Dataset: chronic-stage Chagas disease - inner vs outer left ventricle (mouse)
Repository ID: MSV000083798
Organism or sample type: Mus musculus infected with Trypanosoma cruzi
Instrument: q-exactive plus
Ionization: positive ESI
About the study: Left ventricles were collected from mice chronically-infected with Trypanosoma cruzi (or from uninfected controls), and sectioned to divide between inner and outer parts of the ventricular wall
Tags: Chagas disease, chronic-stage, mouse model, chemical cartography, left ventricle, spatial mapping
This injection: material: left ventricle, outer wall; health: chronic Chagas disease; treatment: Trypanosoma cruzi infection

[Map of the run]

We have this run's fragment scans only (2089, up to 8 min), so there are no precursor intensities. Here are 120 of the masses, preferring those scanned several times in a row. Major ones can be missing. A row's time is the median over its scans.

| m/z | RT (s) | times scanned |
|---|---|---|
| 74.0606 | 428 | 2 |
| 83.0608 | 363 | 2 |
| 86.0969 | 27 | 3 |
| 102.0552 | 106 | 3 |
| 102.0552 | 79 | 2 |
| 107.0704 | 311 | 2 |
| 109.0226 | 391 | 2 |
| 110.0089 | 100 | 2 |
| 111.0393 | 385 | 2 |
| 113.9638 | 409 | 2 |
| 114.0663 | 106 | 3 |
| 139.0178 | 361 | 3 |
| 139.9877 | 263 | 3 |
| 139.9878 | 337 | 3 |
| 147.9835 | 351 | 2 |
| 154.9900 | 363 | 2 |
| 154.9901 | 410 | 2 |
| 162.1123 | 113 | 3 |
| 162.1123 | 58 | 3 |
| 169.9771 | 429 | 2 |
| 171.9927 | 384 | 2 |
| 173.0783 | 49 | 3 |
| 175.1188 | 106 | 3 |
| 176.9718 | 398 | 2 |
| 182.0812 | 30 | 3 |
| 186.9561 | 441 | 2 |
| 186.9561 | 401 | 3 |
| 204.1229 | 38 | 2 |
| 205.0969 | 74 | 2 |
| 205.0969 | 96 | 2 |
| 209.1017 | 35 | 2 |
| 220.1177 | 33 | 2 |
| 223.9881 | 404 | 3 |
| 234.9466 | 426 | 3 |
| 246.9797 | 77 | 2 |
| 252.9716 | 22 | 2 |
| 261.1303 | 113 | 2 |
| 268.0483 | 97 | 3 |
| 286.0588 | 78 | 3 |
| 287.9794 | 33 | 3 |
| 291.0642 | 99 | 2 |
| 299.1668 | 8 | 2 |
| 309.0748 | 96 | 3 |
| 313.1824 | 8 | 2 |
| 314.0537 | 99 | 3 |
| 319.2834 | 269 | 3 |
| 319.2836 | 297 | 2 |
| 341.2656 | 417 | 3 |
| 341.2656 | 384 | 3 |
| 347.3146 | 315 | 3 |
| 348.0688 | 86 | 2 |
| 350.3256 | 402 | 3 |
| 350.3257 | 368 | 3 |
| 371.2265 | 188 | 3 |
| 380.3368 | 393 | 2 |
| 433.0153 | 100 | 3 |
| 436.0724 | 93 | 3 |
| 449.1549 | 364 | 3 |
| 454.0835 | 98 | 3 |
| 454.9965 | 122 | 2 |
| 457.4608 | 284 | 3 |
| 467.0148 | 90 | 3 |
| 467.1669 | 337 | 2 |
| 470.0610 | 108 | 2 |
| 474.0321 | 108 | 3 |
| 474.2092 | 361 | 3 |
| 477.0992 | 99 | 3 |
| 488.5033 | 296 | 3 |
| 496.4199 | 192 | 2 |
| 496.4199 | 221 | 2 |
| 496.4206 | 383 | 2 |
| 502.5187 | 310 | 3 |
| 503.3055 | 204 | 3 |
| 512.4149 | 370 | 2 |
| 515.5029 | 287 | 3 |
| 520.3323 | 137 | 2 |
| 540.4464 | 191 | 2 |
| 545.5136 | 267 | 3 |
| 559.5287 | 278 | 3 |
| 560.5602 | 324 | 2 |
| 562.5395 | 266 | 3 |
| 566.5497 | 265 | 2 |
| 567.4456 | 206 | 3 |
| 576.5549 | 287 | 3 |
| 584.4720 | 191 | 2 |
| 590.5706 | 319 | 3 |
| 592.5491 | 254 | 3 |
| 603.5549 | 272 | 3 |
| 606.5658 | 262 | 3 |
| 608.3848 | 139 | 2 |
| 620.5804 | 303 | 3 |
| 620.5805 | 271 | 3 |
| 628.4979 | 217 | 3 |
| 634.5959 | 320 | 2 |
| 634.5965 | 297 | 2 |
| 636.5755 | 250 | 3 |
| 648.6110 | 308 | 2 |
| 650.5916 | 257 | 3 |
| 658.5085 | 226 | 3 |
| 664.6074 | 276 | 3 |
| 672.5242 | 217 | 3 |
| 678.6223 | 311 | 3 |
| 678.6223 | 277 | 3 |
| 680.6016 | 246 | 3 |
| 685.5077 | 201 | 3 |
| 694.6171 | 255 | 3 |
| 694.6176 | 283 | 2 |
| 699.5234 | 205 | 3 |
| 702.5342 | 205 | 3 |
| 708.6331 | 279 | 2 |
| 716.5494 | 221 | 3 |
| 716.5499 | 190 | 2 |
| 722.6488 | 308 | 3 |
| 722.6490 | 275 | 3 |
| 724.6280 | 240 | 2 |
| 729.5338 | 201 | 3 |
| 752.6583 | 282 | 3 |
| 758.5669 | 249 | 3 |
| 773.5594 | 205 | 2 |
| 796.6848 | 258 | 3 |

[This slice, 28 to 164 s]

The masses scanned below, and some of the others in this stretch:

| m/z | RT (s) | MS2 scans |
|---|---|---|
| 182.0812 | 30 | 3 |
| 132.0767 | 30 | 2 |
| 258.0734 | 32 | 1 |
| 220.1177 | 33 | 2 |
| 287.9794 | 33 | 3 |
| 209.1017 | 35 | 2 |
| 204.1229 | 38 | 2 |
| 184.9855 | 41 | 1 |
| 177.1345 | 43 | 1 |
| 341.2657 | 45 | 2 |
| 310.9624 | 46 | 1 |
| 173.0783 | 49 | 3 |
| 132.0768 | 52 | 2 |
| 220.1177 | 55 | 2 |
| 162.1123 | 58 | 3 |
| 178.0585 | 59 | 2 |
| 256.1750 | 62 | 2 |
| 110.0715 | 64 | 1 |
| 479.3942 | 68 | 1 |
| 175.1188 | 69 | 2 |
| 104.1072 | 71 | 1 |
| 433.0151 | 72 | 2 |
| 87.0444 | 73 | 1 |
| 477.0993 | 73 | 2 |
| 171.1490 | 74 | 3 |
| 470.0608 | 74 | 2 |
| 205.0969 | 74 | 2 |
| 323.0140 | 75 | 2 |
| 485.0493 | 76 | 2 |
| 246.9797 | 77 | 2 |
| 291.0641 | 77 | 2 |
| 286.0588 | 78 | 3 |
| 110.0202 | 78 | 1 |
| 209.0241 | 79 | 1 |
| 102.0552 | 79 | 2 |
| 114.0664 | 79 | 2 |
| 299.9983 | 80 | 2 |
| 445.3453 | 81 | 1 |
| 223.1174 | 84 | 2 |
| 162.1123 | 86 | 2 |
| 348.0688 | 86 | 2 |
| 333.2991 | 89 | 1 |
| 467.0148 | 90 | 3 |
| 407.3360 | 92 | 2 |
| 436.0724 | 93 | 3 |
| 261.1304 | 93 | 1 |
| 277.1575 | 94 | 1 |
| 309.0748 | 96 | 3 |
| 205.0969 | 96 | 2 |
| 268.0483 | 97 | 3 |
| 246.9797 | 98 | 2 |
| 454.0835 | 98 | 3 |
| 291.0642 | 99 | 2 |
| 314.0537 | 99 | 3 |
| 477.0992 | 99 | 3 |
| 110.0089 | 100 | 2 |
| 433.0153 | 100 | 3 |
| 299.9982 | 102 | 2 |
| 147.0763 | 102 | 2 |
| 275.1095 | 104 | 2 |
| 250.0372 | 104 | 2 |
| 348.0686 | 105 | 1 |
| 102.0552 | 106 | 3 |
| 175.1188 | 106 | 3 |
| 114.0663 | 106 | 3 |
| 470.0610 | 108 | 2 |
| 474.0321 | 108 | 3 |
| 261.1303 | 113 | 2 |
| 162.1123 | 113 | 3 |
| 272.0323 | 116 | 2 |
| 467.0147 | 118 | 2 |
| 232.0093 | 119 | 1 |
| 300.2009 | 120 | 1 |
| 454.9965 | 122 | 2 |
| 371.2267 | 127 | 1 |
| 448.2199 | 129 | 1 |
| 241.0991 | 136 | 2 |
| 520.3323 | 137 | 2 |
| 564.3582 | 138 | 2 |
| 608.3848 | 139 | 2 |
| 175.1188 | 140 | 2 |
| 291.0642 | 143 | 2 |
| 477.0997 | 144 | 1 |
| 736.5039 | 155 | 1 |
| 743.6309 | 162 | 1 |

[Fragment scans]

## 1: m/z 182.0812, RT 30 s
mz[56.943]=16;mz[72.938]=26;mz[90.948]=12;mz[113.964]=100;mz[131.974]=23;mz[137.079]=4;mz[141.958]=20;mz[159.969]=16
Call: Ion formula C9H12NO3+; adduct and structure open. A better scan would help confirm this. Much of the strong signal is not assigned to this ion.

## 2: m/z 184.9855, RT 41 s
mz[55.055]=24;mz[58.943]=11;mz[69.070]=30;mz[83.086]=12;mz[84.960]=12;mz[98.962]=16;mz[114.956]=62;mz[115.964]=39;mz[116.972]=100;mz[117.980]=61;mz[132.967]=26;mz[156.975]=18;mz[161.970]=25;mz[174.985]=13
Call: Reads as inorganic or metal-containing ion. (p = 0.80)

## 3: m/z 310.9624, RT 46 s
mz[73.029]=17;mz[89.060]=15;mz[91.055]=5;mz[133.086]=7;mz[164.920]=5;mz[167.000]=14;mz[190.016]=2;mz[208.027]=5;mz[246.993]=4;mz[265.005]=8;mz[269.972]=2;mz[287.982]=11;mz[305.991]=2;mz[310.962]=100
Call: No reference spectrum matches. Formula: undetermined. Low-mass fragments fit 91.055 C7H7+, 89.060 C4H9O2+, 73.029 C3H5O2+.

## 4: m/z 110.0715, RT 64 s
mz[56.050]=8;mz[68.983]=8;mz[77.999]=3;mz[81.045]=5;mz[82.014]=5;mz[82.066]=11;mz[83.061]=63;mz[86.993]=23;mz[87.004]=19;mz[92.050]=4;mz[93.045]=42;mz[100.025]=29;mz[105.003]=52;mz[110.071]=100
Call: Ion C5H8N3+, likely [M+H]+ of C5H7N3; structure open.

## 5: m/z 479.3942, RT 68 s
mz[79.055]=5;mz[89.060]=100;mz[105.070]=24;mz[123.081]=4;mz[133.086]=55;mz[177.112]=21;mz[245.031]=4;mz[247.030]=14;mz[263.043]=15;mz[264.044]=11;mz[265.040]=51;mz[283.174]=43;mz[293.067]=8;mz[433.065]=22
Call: Best ion formula, uncertain: C26H55O7+. (p = 0.76).
Possible structures for C26H54O7 [M+H]+ (probability):
3,6,9,12,15,18-Hexaoxadotriacontan-1-ol, CCCCCCCCCCCCCCOCCOCCOCCOCCOCCOCCO (0.19)
CCCCCCCCCCCCCCOCOCCCOCCOCCOCCOCCO (0.05)
other (0.76)
Peaks:
79.055 C6H7+
105.070 C8H9+
123.081 C8H11O+

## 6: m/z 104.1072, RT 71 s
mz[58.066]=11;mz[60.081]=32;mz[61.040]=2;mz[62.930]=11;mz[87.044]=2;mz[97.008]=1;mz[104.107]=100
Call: [M]+ of C5H14NO, probably Choline, C[N+](C)(C)CCO. (p = 0.90).
Possible structures for C5H14NO [M]+ (probability):
Choline, C[N+](C)(C)CCO (0.90)
other (0.10)
Peaks:
58.066 C3H8N+ dimethyliminium
60.081 C3H10N+ protonated trimethylamine
104.107 precursor

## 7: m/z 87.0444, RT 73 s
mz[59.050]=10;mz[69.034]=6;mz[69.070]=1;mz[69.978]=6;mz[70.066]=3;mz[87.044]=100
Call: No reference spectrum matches. Formula: undetermined. Neutral losses: H2O to 69.034, CO to 59.050. Low-mass fragments fit 69.034 C4H5O+, 59.050 C3H7O+.

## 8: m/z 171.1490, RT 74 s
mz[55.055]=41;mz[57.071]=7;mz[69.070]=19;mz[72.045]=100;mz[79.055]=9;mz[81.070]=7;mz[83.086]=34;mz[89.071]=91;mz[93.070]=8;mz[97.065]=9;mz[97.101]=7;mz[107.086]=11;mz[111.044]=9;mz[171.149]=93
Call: Ion C9H19N2O+, likely [M+H]+ of C9H18N2O; structure open. (p = 0.87).
Possible structures for C9H18N2O [M+H]+ (probability):
3-Cyclohexyl-1,1-dimethylurea, CN(C)C(=O)NC1CCCCC1 (0.47)
other (0.53)
Peaks:
55.055 C4H7+ (C5H12N2O lost)
57.071 C4H9+ (C5H10N2O lost)
69.070 C5H9+ (C4H10N2O lost)
72.045 C3H6NO+ (C6H13N lost)
79.055 C6H7+
81.070 C6H9+ (C3H10N2O lost)
83.086 C6H11+ (C3H8N2O lost)
89.071 C3H9N2O+ (C6H10 lost)
93.070 C7H9+
97.065 C6H9O+ (C3H10N2 lost)
97.101 C7H13+ (C2H6N2O lost)
107.086 C8H11+
171.149 precursor

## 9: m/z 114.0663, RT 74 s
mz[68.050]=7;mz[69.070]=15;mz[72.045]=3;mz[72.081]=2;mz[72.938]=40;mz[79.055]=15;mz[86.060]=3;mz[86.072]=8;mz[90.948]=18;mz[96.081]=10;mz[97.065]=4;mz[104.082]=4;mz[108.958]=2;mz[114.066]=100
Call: Ion formula C4H8N3O+; adduct and structure open.

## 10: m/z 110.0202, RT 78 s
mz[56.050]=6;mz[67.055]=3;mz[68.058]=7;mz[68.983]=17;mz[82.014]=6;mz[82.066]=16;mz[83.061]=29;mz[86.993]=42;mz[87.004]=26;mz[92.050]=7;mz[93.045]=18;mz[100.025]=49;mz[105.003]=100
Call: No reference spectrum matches. Formula: undetermined.

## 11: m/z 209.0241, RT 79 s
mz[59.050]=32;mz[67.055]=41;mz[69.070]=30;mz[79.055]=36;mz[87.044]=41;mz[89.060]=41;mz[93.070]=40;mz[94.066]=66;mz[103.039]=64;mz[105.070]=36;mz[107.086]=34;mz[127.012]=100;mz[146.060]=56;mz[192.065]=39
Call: Ion formula C8H10NaO3S+; adduct and structure open. Another ion of the same compound would help confirm this.

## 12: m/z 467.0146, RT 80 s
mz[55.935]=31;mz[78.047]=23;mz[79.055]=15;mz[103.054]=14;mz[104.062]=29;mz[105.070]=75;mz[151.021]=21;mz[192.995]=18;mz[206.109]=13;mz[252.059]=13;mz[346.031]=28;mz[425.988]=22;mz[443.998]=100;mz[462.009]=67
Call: Reads as iron adduct ion (FeC17H17NO11+). (p = 0.57)

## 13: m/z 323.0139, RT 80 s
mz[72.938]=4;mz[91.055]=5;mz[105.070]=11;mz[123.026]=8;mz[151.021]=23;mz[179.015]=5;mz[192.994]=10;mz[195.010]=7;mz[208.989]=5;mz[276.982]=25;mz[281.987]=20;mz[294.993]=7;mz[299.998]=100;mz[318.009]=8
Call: Reads as iron adduct ion (FeC12H15N2O3S+). (p = 0.56)

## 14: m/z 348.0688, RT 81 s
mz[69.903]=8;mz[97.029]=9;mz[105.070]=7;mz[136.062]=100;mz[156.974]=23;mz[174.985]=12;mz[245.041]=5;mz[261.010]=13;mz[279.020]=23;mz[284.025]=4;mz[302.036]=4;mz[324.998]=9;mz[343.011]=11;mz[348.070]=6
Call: [M+H]+ of C10H14N5O7P, probably adenosine 5'-monophosphate, Nc1ncnc2c1ncn2C1OC(COP(=O)(O)O)C(O)C1O. (p = 0.78).
Possible structures for C10H14N5O7P [M+H]+ (probability):
adenosine 5'-monophosphate, Nc1ncnc2c1ncn2C1OC(COP(=O)(O)O)C(O)C1O (0.78)
other (0.22)
Peaks:
97.029 C5H5O2+
136.062 C5H6N5+ protonated adenine
348.070 precursor

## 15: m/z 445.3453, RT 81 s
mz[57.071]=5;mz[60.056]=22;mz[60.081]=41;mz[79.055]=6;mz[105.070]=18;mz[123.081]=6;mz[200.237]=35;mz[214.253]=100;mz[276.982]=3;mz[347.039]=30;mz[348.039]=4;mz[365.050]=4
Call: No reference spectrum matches. Ranked ion formulas (unconfirmed): C24H49N2O3S+, score 0.22. Low-mass fragments fit 123.081 C8H11O+, 105.070 C8H9+, 79.055 C6H7+, 60.081 C3H10N+, 57.071 C4H9+.

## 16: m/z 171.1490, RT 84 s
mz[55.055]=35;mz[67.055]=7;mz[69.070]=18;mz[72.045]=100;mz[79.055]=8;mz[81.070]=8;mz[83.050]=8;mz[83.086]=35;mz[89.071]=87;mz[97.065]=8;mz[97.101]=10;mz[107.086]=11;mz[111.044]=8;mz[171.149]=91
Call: Ion C9H19N2O+, likely [M+H]+ of C9H18N2O; structure open. (p = 0.86).
Possible structures for C9H18N2O [M+H]+ (probability):
3-Cyclohexyl-1,1-dimethylurea, CN(C)C(=O)NC1CCCCC1 (0.47)
other (0.53)
Peaks:
55.055 C4H7+ (C5H12N2O lost)
67.055 C5H7+ (C4H12N2O lost)
69.070 C5H9+ (C4H10N2O lost)
72.045 C3H6NO+ (C6H13N lost)
79.055 C6H7+
81.070 C6H9+ (C3H10N2O lost)
83.050 C5H7O+ (C4H12N2 lost)
83.086 C6H11+ (C3H8N2O lost)
89.071 C3H9N2O+ (C6H10 lost)
97.065 C6H9O+ (C3H10N2 lost)
97.101 C7H13+ (C2H6N2O lost)
107.086 C8H11+
171.149 precursor

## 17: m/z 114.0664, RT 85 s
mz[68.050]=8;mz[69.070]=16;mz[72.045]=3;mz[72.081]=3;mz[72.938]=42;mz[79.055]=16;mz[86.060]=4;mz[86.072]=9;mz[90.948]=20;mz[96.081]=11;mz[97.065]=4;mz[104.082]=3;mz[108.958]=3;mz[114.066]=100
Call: Ion formula C4H8N3O+; adduct and structure open.

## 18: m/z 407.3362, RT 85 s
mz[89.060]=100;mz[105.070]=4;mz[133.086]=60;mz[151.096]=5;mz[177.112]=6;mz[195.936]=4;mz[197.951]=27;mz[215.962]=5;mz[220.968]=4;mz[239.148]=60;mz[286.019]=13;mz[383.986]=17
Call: [M+H]+ of C22H46O6; a weak lead is Laureth-5, CCCCCCCCCCCCOCCOCCOCCOCCOCCO or something close to it. (p = 0.57).
Possible structures for C22H46O6 [M+H]+ (probability):
Laureth-5, CCCCCCCCCCCCOCCOCCOCCOCCOCCO (0.18)
other (0.82)
Peaks:
105.070 C8H9+
151.096 C6H15O4+
239.148 C10H23O6+ (C12H24 lost)

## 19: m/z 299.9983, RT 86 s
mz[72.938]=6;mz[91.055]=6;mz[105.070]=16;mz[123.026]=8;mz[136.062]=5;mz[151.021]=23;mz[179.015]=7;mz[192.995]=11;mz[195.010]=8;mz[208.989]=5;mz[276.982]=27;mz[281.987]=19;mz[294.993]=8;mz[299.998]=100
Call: Reads as iron adduct ion (FeC10H14NO4S+). (p = 0.89)

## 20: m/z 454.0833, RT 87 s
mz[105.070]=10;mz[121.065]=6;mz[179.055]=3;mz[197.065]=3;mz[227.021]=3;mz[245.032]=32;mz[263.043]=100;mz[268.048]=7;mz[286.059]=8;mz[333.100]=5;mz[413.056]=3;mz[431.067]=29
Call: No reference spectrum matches. Formula: undetermined. Low-mass fragments fit 121.065 C8H9O+, 105.070 C8H9+.

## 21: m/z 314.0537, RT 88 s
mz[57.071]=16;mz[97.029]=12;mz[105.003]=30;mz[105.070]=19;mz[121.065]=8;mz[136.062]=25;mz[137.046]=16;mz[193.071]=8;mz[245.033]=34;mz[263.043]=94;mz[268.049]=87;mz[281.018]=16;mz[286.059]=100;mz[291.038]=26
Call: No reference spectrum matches. Ranked ion formulas (unconfirmed): C11H13N3O6P+, score 0.26. Neutral losses: CH2O2 to 268.049. Low-mass fragments fit 137.046 C5H5N4O+, 136.062 C5H6N5+, 121.065 C8H9O+, 105.070 C8H9+, 97.029 C5H5O2+, 57.071 C4H9+.

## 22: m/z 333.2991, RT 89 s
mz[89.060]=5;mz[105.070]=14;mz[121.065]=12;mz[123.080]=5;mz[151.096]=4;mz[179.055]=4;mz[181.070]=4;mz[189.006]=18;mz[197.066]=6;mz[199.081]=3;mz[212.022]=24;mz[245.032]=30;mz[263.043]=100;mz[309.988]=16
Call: Ion formula C19H41O4+; adduct and structure open. A better scan would help confirm this. Much of the strong signal is not assigned to this ion.

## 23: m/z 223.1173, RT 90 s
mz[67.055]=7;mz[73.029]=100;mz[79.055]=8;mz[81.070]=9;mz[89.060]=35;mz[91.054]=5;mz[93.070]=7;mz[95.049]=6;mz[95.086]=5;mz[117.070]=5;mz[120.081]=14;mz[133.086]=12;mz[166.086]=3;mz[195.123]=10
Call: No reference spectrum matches. Ranked ion formulas (unconfirmed): C9H19O6+, score 0.87. Top candidate: [M+H]+ of C9H18O6. Under C9H19O6+: assigned ions: 195.123 C8H19O5+, 95.086 C7H11+, 95.049 C6H7O+, 93.070 C7H9+, 91.054 C7H7+, 89.060 C4H9O2+, 81.070 C6H9+, 79.055 C6H7+, 73.029 C3H5O2+, 67.055 C5H7+.

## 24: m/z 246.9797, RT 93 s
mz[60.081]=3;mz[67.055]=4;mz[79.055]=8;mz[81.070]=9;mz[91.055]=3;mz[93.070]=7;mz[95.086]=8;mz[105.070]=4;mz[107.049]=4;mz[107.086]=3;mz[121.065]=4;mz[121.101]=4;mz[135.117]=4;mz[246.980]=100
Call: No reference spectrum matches. Formula: undetermined.

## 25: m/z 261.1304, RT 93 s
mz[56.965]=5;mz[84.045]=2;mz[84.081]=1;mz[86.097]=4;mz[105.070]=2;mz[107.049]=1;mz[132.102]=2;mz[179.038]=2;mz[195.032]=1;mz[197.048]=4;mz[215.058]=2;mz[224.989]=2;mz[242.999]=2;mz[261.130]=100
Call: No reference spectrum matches. Formula: undetermined. Low-mass fragments fit 107.049 C7H7O+, 105.070 C8H9+.

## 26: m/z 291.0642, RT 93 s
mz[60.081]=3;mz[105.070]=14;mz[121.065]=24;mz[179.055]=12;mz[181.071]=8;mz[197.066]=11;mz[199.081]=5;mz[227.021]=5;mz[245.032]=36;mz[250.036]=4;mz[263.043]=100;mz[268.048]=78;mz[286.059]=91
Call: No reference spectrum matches. Formula: undetermined. Low-mass fragments fit 121.065 C8H9O+, 105.070 C8H9+.

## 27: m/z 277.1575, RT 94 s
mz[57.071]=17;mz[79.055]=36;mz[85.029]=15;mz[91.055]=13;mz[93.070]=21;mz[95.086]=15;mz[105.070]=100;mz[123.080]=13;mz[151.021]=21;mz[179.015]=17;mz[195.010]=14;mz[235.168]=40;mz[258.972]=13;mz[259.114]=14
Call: Best ion formula, uncertain: C12H25N2O3S+. The call may need more than this one scan. (p = 0.53).
Peaks:
57.071 C4H9+
79.055 C6H7+
85.029 C4H5O2+ (C8H20N2OS lost)
91.055 C7H7+
93.070 C7H9+
95.086 C7H11+ (C5H14N2O3S lost)
105.070 C8H9+
123.080 C8H11O+
151.021 C8H7OS+

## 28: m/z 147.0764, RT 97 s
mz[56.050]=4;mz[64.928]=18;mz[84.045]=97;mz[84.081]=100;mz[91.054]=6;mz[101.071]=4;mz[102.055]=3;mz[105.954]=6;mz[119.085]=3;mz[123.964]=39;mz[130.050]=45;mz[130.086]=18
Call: C5H10N2O3, seen as [M+H]+; assigned to Glutamine, NC(=O)CCC(N)C(=O)O.

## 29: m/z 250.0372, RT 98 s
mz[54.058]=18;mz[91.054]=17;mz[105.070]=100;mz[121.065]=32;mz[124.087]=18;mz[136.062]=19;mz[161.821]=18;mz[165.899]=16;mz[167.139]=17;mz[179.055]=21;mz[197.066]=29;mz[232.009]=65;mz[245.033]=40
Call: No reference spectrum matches. Formula: undetermined. Low-mass fragments fit 121.065 C8H9O+, 105.070 C8H9+, 91.054 C7H7+.

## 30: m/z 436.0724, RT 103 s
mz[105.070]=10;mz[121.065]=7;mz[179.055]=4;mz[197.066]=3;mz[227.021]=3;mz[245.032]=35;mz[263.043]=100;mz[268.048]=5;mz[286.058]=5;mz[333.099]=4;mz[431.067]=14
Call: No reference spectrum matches. Ranked ion formulas (unconfirmed): C16H22NO9S2+, score 0.86. Under C16H22NO9S2+: fragments: 286.058 C8H16NO8S+, 268.048 C8H14NO7S+, 263.043 C6H15O9S+, 245.032 C6H13O8S+, 121.065 C8H9O+, 105.070 C8H9+.

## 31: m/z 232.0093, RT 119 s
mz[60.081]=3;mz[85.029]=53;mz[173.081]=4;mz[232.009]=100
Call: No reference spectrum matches. Ranked ion formulas (unconfirmed): C8H10NO3S2+, score 0.49.

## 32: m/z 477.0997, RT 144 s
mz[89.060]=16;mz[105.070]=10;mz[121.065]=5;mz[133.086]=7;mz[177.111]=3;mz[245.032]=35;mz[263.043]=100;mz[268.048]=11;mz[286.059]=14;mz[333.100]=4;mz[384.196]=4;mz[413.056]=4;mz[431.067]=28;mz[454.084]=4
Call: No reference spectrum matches. Formula: undetermined. Low-mass fragments fit 121.065 C8H9O+, 105.070 C8H9+, 89.060 C4H9O2+.

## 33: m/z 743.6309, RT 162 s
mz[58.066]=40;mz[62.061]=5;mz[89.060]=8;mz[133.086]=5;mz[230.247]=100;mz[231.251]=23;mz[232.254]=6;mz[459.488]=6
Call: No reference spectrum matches. Formula: undetermined. Low-mass fragments fit 89.060 C4H9O2+, 58.066 C3H8N+.

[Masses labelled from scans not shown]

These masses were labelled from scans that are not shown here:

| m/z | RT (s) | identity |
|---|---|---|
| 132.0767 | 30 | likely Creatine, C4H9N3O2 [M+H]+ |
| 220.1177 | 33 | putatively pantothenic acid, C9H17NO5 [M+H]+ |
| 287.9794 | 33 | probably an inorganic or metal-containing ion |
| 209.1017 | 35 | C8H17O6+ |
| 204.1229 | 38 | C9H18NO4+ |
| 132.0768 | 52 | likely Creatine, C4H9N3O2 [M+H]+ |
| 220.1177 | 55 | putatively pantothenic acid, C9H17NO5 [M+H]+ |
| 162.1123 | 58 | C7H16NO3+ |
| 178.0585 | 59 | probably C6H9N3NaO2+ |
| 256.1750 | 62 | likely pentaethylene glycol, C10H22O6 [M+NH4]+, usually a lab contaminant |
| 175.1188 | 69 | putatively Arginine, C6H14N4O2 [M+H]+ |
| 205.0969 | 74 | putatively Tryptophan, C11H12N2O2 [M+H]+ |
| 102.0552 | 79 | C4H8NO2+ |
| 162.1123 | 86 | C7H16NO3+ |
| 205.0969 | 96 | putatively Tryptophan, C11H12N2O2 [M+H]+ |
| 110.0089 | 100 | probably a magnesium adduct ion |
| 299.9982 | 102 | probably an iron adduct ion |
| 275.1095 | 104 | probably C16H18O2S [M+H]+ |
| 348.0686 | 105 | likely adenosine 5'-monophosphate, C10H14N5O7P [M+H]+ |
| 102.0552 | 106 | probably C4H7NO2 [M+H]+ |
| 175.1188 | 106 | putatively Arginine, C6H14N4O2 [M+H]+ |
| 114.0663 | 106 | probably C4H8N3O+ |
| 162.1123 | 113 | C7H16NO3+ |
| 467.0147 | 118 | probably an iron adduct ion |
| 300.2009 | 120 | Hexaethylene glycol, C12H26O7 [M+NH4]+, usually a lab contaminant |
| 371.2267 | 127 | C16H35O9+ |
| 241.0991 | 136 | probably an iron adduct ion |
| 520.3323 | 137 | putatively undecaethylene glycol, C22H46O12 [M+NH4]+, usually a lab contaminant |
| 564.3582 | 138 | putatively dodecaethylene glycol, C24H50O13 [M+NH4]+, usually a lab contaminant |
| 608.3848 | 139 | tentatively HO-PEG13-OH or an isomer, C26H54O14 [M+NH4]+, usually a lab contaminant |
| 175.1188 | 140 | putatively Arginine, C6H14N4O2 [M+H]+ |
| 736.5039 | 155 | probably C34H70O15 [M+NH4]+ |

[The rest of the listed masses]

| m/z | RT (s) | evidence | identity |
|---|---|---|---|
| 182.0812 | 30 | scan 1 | probably C9H12NO3+ (the spectrum may be mixed) |
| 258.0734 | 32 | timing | probably [M+K]+ of the molecule that gives 220.1177 (putatively pantothenic acid) |
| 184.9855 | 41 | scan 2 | probably an inorganic or metal-containing ion |
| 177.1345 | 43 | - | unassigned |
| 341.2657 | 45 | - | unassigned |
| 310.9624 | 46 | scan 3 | unassigned |
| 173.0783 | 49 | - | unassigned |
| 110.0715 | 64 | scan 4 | probably C5H7N3 [M+H]+ |
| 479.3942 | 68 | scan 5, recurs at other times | tentatively C26H55O7+ (perhaps background, or a peak's tail) |
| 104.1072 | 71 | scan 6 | likely Choline, C5H14NO [M]+ |
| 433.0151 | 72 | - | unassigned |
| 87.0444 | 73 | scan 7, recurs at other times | unassigned (perhaps background, or a peak's tail) |
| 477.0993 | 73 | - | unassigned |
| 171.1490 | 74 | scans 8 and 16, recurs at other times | probably C9H18N2O [M+H]+ (perhaps background, or a peak's tail) |
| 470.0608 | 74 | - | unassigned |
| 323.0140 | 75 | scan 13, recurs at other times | probably an iron adduct ion (perhaps background, or a peak's tail) |
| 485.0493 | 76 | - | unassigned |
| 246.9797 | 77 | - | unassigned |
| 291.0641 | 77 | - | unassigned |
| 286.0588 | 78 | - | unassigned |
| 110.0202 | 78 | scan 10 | unassigned |
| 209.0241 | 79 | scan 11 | probably C8H10NaO3S+ |
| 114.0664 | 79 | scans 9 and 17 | probably C4H8N3O+ |
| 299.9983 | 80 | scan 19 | probably an iron adduct ion |
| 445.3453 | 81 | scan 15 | unassigned |
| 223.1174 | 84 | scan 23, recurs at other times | unassigned (perhaps background, or a peak's tail) |
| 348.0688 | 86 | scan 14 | likely adenosine 5'-monophosphate, C10H14N5O7P [M+H]+ |
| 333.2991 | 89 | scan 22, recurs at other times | probably C19H41O4+ (the spectrum may be mixed) (perhaps background, or a peak's tail) |
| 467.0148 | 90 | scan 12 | probably an iron adduct ion |
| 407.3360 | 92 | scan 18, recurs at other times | tentatively Laureth-5 or an isomer, C22H46O6 [M+H]+, usually a lab contaminant (perhaps background, or a peak's tail) |
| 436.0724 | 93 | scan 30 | unassigned |
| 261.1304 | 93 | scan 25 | unassigned |
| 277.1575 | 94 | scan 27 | tentatively C12H25N2O3S+ |
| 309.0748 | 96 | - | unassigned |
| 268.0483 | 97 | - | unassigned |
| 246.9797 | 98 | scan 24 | unassigned |
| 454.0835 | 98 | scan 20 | unassigned |
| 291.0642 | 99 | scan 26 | unassigned |
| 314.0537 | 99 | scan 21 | unassigned |
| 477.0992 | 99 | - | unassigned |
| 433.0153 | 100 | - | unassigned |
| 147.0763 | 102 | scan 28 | likely Glutamine, C5H10N2O3 [M+H]+ |
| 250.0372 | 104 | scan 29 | unassigned |
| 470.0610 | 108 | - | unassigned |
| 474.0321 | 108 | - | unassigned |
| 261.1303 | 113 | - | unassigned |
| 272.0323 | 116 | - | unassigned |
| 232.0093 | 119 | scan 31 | unassigned |
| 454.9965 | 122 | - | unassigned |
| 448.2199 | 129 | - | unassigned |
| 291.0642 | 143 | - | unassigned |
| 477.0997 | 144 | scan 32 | unassigned |
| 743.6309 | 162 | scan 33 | unassigned |

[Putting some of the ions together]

- At 33 s, 2 masses probably come from one molecule, putatively pantothenic acid (C9H17NO5): 220.1177 [M+H]+ and 258.0734 [M+K]+.